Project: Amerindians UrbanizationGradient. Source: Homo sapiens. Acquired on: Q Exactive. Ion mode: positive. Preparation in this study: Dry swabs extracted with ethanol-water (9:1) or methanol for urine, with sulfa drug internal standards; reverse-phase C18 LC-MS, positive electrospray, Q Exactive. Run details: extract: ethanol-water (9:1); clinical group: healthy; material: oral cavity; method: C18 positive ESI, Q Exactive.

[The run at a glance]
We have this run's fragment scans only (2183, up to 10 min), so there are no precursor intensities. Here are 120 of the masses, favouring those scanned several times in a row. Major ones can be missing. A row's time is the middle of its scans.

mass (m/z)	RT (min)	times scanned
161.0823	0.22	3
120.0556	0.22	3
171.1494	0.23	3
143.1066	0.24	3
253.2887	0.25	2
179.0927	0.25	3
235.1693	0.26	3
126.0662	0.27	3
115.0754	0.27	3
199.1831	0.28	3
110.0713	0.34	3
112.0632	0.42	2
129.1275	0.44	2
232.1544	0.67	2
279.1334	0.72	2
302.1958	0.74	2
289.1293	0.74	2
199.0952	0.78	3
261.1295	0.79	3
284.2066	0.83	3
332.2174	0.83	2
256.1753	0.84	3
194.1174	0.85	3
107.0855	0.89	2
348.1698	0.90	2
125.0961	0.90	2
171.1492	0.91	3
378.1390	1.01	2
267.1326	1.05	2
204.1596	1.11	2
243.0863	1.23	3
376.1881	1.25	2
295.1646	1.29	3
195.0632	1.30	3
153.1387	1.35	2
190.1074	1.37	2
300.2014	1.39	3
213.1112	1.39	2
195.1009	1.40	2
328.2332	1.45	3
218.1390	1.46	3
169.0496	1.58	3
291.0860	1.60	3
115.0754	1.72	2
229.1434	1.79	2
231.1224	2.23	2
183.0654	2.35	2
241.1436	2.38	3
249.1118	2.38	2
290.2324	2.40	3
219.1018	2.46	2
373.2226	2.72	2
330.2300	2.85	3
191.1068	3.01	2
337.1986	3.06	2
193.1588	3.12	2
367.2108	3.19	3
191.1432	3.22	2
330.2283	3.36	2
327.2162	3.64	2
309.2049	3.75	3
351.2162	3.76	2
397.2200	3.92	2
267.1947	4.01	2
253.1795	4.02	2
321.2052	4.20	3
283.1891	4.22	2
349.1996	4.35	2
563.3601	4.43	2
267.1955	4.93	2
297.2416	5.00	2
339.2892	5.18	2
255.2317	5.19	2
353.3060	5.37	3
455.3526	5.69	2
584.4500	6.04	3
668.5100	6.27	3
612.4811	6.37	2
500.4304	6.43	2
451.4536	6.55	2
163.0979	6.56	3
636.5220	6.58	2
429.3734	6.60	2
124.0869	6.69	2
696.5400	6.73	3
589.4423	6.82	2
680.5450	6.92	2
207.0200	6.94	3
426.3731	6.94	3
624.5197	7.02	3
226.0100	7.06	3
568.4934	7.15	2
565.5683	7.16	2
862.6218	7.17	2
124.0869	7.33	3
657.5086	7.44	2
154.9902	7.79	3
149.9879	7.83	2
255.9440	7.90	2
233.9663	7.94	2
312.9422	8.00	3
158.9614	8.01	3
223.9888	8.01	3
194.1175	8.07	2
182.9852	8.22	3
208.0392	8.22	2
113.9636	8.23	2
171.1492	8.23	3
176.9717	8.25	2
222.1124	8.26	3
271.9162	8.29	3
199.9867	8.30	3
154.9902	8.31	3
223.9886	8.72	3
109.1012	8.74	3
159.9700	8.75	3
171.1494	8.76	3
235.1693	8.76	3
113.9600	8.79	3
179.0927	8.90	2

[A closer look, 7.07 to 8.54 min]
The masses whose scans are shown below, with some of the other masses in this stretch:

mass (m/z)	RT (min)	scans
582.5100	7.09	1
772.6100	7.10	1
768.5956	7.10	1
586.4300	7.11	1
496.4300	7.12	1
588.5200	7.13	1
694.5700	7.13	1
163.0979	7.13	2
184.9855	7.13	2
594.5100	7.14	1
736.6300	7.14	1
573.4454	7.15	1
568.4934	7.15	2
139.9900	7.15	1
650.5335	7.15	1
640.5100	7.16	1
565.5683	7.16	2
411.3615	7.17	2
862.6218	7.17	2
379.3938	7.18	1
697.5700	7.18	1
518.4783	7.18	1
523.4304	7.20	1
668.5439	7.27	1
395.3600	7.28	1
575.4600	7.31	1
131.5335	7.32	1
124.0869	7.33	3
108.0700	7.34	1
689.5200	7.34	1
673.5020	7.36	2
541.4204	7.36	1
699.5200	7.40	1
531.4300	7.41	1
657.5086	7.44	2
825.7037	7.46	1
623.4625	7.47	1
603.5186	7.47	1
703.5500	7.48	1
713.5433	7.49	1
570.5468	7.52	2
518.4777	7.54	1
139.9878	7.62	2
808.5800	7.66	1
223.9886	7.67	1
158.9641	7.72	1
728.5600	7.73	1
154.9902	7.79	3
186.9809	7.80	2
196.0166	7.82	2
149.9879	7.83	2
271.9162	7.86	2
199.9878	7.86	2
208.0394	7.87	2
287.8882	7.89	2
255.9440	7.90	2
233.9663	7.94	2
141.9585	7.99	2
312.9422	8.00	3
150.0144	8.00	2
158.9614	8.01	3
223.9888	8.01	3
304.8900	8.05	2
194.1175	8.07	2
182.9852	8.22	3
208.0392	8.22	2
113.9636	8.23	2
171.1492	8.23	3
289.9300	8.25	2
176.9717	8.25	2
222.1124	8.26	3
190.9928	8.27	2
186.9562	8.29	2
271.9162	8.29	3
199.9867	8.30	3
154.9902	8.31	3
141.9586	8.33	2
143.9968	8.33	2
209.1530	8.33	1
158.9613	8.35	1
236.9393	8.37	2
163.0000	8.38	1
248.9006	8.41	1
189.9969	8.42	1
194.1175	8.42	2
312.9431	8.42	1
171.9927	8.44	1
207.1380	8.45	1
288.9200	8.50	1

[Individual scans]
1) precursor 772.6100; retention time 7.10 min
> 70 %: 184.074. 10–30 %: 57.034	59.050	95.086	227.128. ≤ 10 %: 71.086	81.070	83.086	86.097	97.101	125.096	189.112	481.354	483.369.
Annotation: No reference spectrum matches. No confident formula. By mass alone: 97.101 C7H13+, 95.086 C7H11+, 86.097 C5H12N+, 83.086 C6H11+, 81.070 C6H9+, 71.086 C5H11+, 59.050 C3H7O+, 57.034 C3H5O+.

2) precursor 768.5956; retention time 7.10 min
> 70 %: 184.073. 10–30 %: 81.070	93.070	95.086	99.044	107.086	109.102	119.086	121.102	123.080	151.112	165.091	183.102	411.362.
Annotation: Ion formula probably C44H83NO7P+. Likely class: Glycerophospholipids. This scan alone may not settle the call.
Annotated peaks: 81.070: C6H9+ | 93.070: C7H9+ | 95.086: C7H11+ | 99.044: C5H7O2+ | 107.086: C8H11+ | 109.102: C8H13+ | 119.086: C9H11+ | 151.112: C10H15O+ | 165.091: C10H13O2+ | 183.102: C10H15O3+ | 184.073: C5H15NO4P+ | 411.362: C29H47O+

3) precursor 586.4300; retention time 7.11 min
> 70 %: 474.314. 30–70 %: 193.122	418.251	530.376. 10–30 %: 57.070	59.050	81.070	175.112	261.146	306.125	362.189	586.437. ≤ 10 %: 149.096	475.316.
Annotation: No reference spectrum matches. No confident formula. By mass alone: 149.096 C10H13O+, 81.070 C6H9+, 59.050 C3H7O+, 57.070 C4H9+.

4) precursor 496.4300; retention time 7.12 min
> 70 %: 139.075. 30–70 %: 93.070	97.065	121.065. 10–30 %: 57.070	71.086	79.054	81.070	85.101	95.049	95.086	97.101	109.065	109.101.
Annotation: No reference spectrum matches. No confident formula. By mass alone: 109.101 C8H13+, 97.101 C7H13+, 95.086 C7H11+, 93.070 C7H9+, 85.101 C6H13+, 81.070 C6H9+, 79.054 C6H7+, 71.086 C5H11+, 57.070 C4H9+.

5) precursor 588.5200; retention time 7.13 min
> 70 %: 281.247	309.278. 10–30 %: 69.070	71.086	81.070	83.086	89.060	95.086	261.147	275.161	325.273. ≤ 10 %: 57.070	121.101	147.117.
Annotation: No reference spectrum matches. Tentative formulas, best first: C34H70NO6+, score 0.49. By mass alone: 147.117 C11H15+, 95.086 C7H11+, 89.060 C4H9O2+, 83.086 C6H11+, 81.070 C6H9+, 71.086 C5H11+, 69.070 C5H9+, 57.070 C4H9+.

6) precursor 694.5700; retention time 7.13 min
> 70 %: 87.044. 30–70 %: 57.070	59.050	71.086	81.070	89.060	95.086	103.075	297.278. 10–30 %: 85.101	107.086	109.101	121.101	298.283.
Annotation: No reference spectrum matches. No confident formula. By mass alone: 109.101 C8H13+, 107.086 C8H11+, 95.086 C7H11+, 89.060 C4H9O2+, 87.044 C4H7O2+, 85.101 C6H13+, 81.070 C6H9+, 71.086 C5H11+, 59.050 C3H7O+, 57.070 C4H9+.

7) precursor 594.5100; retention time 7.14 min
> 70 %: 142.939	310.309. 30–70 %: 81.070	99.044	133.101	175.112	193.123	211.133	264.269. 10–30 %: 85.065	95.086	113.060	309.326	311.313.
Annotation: Ion formula probably C36H68NO5+. This scan alone may not settle the call.
Annotated peaks: 81.070: C6H9+ | 85.065: C5H9O+ | 95.086: C7H11+ | 99.044: C5H7O2+ | 113.060: C6H9O2+ | 175.112: C12H15O+ | 193.123: C12H17O2+ | 211.133: C12H19O3+ | 264.269: C18H34N+

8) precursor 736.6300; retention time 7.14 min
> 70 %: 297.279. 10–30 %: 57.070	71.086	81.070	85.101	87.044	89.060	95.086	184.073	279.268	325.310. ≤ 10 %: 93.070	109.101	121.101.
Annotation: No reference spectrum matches. Tentative formulas, best first: C41H86NO9+, score 0.28. By mass alone: 109.101 C8H13+, 95.086 C7H11+, 93.070 C7H9+, 89.060 C4H9O2+, 87.044 C4H7O2+, 85.101 C6H13+, 81.070 C6H9+, 71.086 C5H11+, 57.070 C4H9+.

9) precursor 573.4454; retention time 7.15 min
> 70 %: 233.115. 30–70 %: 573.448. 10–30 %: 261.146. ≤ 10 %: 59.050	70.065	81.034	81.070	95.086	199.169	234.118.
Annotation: Ion formula probably C34H62NaO5+. This ion alone may not settle the call.
Annotated peaks: 199.169: C12H23O2+ | 233.115: C12H18NaO3+ | 261.146: C14H22NaO3+ | 573.448: C34H62NaO5+ precursor

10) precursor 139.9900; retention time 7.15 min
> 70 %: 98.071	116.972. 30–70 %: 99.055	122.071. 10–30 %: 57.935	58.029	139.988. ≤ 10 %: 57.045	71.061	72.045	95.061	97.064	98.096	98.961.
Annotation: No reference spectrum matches. No confident formula.

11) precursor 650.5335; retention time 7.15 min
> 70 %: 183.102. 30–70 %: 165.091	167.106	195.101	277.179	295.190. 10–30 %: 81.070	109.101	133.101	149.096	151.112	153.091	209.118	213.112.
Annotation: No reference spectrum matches. Tentative formulas, best first: C39H72NO6+, score 0.45. By mass alone: 109.101 C8H13+, 81.070 C6H9+.

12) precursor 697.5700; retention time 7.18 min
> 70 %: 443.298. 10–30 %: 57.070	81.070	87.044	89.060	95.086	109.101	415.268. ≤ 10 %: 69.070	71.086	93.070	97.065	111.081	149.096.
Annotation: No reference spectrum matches. Tentative formulas, best first: C40H77N2O7+, score 0.10. By mass alone: 109.101 C8H13+, 95.086 C7H11+, 93.070 C7H9+, 89.060 C4H9O2+, 87.044 C4H7O2+, 81.070 C6H9+, 57.070 C4H9+.

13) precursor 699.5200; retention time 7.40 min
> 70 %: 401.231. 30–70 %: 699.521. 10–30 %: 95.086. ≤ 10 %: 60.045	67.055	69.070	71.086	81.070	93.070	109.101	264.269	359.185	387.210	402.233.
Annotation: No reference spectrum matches. No confident formula. By mass alone: 109.101 C8H13+, 95.086 C7H11+, 93.070 C7H9+, 81.070 C6H9+, 60.045 C2H6NO+.

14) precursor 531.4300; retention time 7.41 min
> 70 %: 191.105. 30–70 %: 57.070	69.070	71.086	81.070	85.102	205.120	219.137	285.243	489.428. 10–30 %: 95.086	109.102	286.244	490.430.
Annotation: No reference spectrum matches. No confident formula. By mass alone: 109.102 C8H13+, 95.086 C7H11+, 85.102 C6H13+, 81.070 C6H9+, 71.086 C5H11+, 69.070 C5H9+, 57.070 C4H9+.

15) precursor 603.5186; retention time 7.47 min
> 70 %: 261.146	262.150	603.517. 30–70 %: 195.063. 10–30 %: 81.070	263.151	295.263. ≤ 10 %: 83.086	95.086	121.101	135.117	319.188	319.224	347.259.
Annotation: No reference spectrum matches. No confident formula. By mass alone: 95.086 C7H11+, 81.070 C6H9+.

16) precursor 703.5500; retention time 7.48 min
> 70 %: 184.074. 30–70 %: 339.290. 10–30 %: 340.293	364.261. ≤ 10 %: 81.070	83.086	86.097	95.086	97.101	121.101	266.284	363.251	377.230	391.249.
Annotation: Ion formula probably C39H77NO7P+. The selected precursor is its M+1 isotope peak.

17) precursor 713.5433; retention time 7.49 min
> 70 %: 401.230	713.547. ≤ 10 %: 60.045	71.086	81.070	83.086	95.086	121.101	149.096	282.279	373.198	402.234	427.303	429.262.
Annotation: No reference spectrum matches. No confident formula. By mass alone: 95.086 C7H11+, 83.086 C6H11+, 81.070 C6H9+, 60.045 C2H6NO+.

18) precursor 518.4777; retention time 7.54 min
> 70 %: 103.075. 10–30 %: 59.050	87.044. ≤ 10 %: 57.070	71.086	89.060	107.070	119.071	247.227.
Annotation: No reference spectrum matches. Tentative formulas, best first: C30H64NO5+, score 0.80. If right, neutral C30H60O5, [M+NH4]+. Assuming C30H64NO5+: assigned ions: 119.071 C5H11O3+, 107.070 C4H11O3+, 103.075 C5H11O2+, 87.044 C4H7O2+, 71.086 C5H11+, 59.050 C3H7O+.

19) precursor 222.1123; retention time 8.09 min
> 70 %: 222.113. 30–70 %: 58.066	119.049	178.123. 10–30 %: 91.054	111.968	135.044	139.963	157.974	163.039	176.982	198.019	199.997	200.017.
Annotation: The ion is C12H16NO3+.
Ranked candidates for C12H16NO3 [M]+: C[N+](C)(C)CC(=O)c1ccc(C(=O)O)cc1 (in silico) (0.10) | C[N+](C)(C)C(C(=O)O)C(=O)c1ccccc1 (in silico) (0.10) | none of these (0.80)
Annotated peaks: 58.066: C3H8N+ (C9H8O3 lost) | 91.054: C7H7+ (C5H9NO3 lost) | 119.049: C8H7O+ (C4H9NO2 lost) | 135.044: C8H7O2+ (C4H9NO lost) | 163.039: C9H7O3+ (C3H9N lost) | 178.123: C11H16NO+ (CO2 lost) | 222.113: C12H16NO3+ precursor

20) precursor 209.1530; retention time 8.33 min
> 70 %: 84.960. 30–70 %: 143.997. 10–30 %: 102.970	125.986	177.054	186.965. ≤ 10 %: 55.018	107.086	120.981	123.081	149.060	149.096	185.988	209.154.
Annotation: The ion is C13H21O2+. This scan alone may not settle the call. Some main peaks are unassigned, so the spectrum may be mixed.

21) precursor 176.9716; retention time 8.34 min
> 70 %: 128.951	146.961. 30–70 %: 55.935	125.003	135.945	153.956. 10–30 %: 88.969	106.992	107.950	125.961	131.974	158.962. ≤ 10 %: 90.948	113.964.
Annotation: Reads as inorganic or metal-containing ion.

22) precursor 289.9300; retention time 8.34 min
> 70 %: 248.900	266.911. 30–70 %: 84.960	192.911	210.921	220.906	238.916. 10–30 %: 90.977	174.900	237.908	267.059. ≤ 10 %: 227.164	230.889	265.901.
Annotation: Reads as inorganic or metal-containing ion.

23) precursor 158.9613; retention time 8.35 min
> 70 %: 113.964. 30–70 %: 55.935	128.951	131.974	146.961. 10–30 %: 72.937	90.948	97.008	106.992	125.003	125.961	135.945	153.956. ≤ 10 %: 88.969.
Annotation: Reads as salt cluster ion.

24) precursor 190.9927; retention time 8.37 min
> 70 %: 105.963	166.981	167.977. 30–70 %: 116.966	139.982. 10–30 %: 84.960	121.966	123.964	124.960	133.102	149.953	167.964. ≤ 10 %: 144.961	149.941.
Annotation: Reads as inorganic or metal-containing ion.

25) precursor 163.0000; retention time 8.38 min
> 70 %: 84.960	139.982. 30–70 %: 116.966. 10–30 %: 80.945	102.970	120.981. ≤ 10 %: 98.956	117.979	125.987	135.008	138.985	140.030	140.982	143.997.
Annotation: Reads as inorganic or metal-containing ion.

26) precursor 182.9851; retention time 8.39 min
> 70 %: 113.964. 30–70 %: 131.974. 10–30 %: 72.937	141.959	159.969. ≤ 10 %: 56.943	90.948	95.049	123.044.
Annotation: Reads as inorganic or metal-containing ion.

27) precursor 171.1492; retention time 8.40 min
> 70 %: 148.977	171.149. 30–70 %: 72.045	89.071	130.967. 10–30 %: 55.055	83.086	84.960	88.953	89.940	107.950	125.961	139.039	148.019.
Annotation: Ion formula probably C9H19N2O+. Some main peaks are unassigned, so the spectrum may be mixed.

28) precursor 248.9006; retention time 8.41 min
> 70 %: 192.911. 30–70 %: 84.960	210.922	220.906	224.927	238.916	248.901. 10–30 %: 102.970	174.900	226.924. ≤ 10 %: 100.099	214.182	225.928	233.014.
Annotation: Reads as inorganic or metal-containing ion.

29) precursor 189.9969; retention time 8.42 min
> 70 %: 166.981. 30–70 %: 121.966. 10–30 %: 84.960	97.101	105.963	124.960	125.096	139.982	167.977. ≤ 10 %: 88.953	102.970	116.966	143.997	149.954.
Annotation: Reads as inorganic or metal-containing ion.

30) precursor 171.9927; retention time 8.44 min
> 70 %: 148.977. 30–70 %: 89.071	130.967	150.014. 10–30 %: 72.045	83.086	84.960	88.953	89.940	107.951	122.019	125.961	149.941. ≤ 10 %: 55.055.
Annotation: Probably not a sample metabolite as such: iron adduct ion, FeC4H8N2O2+. This scan alone may not settle the call.

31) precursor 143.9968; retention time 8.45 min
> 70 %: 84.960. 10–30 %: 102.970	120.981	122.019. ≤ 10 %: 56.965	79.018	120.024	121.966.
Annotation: Reads as inorganic or metal-containing ion.

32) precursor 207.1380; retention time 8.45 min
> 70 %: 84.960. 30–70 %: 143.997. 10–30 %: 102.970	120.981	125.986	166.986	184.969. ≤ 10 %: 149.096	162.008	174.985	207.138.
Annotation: The ion is C13H19O2+. This scan alone may not settle the call. Some main peaks are unassigned, so the spectrum may be mixed.

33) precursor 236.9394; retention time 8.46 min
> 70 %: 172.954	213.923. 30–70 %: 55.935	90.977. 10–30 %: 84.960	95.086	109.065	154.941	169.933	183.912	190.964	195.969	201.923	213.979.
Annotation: Reads as inorganic or metal-containing ion.

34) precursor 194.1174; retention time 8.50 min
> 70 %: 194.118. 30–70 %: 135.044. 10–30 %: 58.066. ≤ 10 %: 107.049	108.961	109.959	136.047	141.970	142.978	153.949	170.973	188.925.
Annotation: The ion is C11H16NO2+. This scan alone may not settle the call.
Ranked candidates: 4-[2-(methylamino)propyl]benzoic acid, CNC(C)Cc1ccc(C(=O)O)cc1 as [M+H]+ (0.05) | 3,4-Methylenedioxy-N-methylamphetamine (MDMA), CNC(C)Cc1ccc2c(c1)OCO2 as [M+H]+ (0.05) | (4-carboxyphenyl)methyl-trimethylazanium, C[N+](C)(C)Cc1ccc(C(=O)O)cc1 as [M]+ (0.05) | none of these (0.85)
Annotated peaks: 58.066: C3H8N+ (C8H8O2 lost) | 107.049: C7H7O+ (C4H9NO lost) | 135.044: C8H7O2+ (C3H9N lost) | 194.118: C11H16NO2+ precursor

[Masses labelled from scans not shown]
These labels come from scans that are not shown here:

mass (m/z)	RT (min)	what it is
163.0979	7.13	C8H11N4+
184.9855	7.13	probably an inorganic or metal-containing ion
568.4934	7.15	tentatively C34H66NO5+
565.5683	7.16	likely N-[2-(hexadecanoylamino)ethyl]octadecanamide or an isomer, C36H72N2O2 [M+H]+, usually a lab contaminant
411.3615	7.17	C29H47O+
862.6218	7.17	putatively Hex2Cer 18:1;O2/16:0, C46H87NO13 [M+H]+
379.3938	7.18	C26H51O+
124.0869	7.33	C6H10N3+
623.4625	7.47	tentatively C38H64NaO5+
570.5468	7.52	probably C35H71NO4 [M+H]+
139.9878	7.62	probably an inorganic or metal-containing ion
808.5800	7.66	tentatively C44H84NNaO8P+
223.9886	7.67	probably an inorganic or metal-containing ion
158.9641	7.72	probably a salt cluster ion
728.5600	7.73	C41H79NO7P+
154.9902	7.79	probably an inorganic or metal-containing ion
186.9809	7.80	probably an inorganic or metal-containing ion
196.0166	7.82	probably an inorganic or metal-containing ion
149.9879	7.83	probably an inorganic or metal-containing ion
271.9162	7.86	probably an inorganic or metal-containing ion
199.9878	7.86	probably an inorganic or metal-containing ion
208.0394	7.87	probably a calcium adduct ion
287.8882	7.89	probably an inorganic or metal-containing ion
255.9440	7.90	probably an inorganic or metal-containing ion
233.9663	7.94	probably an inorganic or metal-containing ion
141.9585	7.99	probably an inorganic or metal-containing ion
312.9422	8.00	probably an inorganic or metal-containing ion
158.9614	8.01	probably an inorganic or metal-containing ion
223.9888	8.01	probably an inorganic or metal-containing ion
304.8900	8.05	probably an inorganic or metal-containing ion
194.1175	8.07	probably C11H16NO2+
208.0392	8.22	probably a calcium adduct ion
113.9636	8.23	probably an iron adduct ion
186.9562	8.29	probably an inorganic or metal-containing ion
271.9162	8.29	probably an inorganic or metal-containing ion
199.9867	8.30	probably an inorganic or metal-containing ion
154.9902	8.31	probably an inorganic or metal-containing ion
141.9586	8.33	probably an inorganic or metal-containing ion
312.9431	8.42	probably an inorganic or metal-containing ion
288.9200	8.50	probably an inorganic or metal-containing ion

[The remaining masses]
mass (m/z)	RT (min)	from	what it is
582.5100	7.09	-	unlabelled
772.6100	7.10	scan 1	unlabelled
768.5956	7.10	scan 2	tentatively C44H83NO7P+
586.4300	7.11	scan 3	unlabelled
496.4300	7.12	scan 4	unlabelled
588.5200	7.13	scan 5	unlabelled
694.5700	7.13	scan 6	unlabelled
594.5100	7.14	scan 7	tentatively C36H68NO5+
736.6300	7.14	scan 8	unlabelled
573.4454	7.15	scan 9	tentatively C34H62NaO5+
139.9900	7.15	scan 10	unlabelled
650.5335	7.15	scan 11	unlabelled
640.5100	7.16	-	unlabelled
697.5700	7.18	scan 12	unlabelled
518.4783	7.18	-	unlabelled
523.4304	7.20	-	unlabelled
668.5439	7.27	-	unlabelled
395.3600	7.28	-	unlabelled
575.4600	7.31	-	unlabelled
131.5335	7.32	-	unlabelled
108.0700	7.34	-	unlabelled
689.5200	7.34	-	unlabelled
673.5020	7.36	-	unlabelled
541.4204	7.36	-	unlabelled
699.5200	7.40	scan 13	unlabelled
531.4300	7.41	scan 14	unlabelled
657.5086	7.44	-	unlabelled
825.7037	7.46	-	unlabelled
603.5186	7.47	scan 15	unlabelled
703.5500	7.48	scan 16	perhaps an isotope peak of C39H77NO7P+
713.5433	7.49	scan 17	unlabelled
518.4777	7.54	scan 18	unlabelled
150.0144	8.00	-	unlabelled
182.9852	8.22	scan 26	probably an inorganic or metal-containing ion
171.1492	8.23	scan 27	tentatively C9H19N2O+ (the spectrum may be mixed)
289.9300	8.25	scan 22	probably an inorganic or metal-containing ion
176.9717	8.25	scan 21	probably an inorganic or metal-containing ion
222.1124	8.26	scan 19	C12H16NO3+
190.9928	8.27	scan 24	probably an inorganic or metal-containing ion
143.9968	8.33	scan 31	probably an inorganic or metal-containing ion
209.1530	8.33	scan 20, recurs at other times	probably C13H21O2+ (the spectrum may be mixed) (perhaps background, or a peak's tail)
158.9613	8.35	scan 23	probably a salt cluster ion
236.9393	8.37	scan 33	probably an inorganic or metal-containing ion
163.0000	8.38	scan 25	probably an inorganic or metal-containing ion
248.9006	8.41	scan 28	probably an inorganic or metal-containing ion
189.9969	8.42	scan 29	probably an inorganic or metal-containing ion
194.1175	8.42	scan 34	probably C11H16NO2+
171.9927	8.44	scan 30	probably an iron adduct ion
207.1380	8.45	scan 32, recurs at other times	probably C13H19O2+ (the spectrum may be mixed) (perhaps background, or a peak's tail)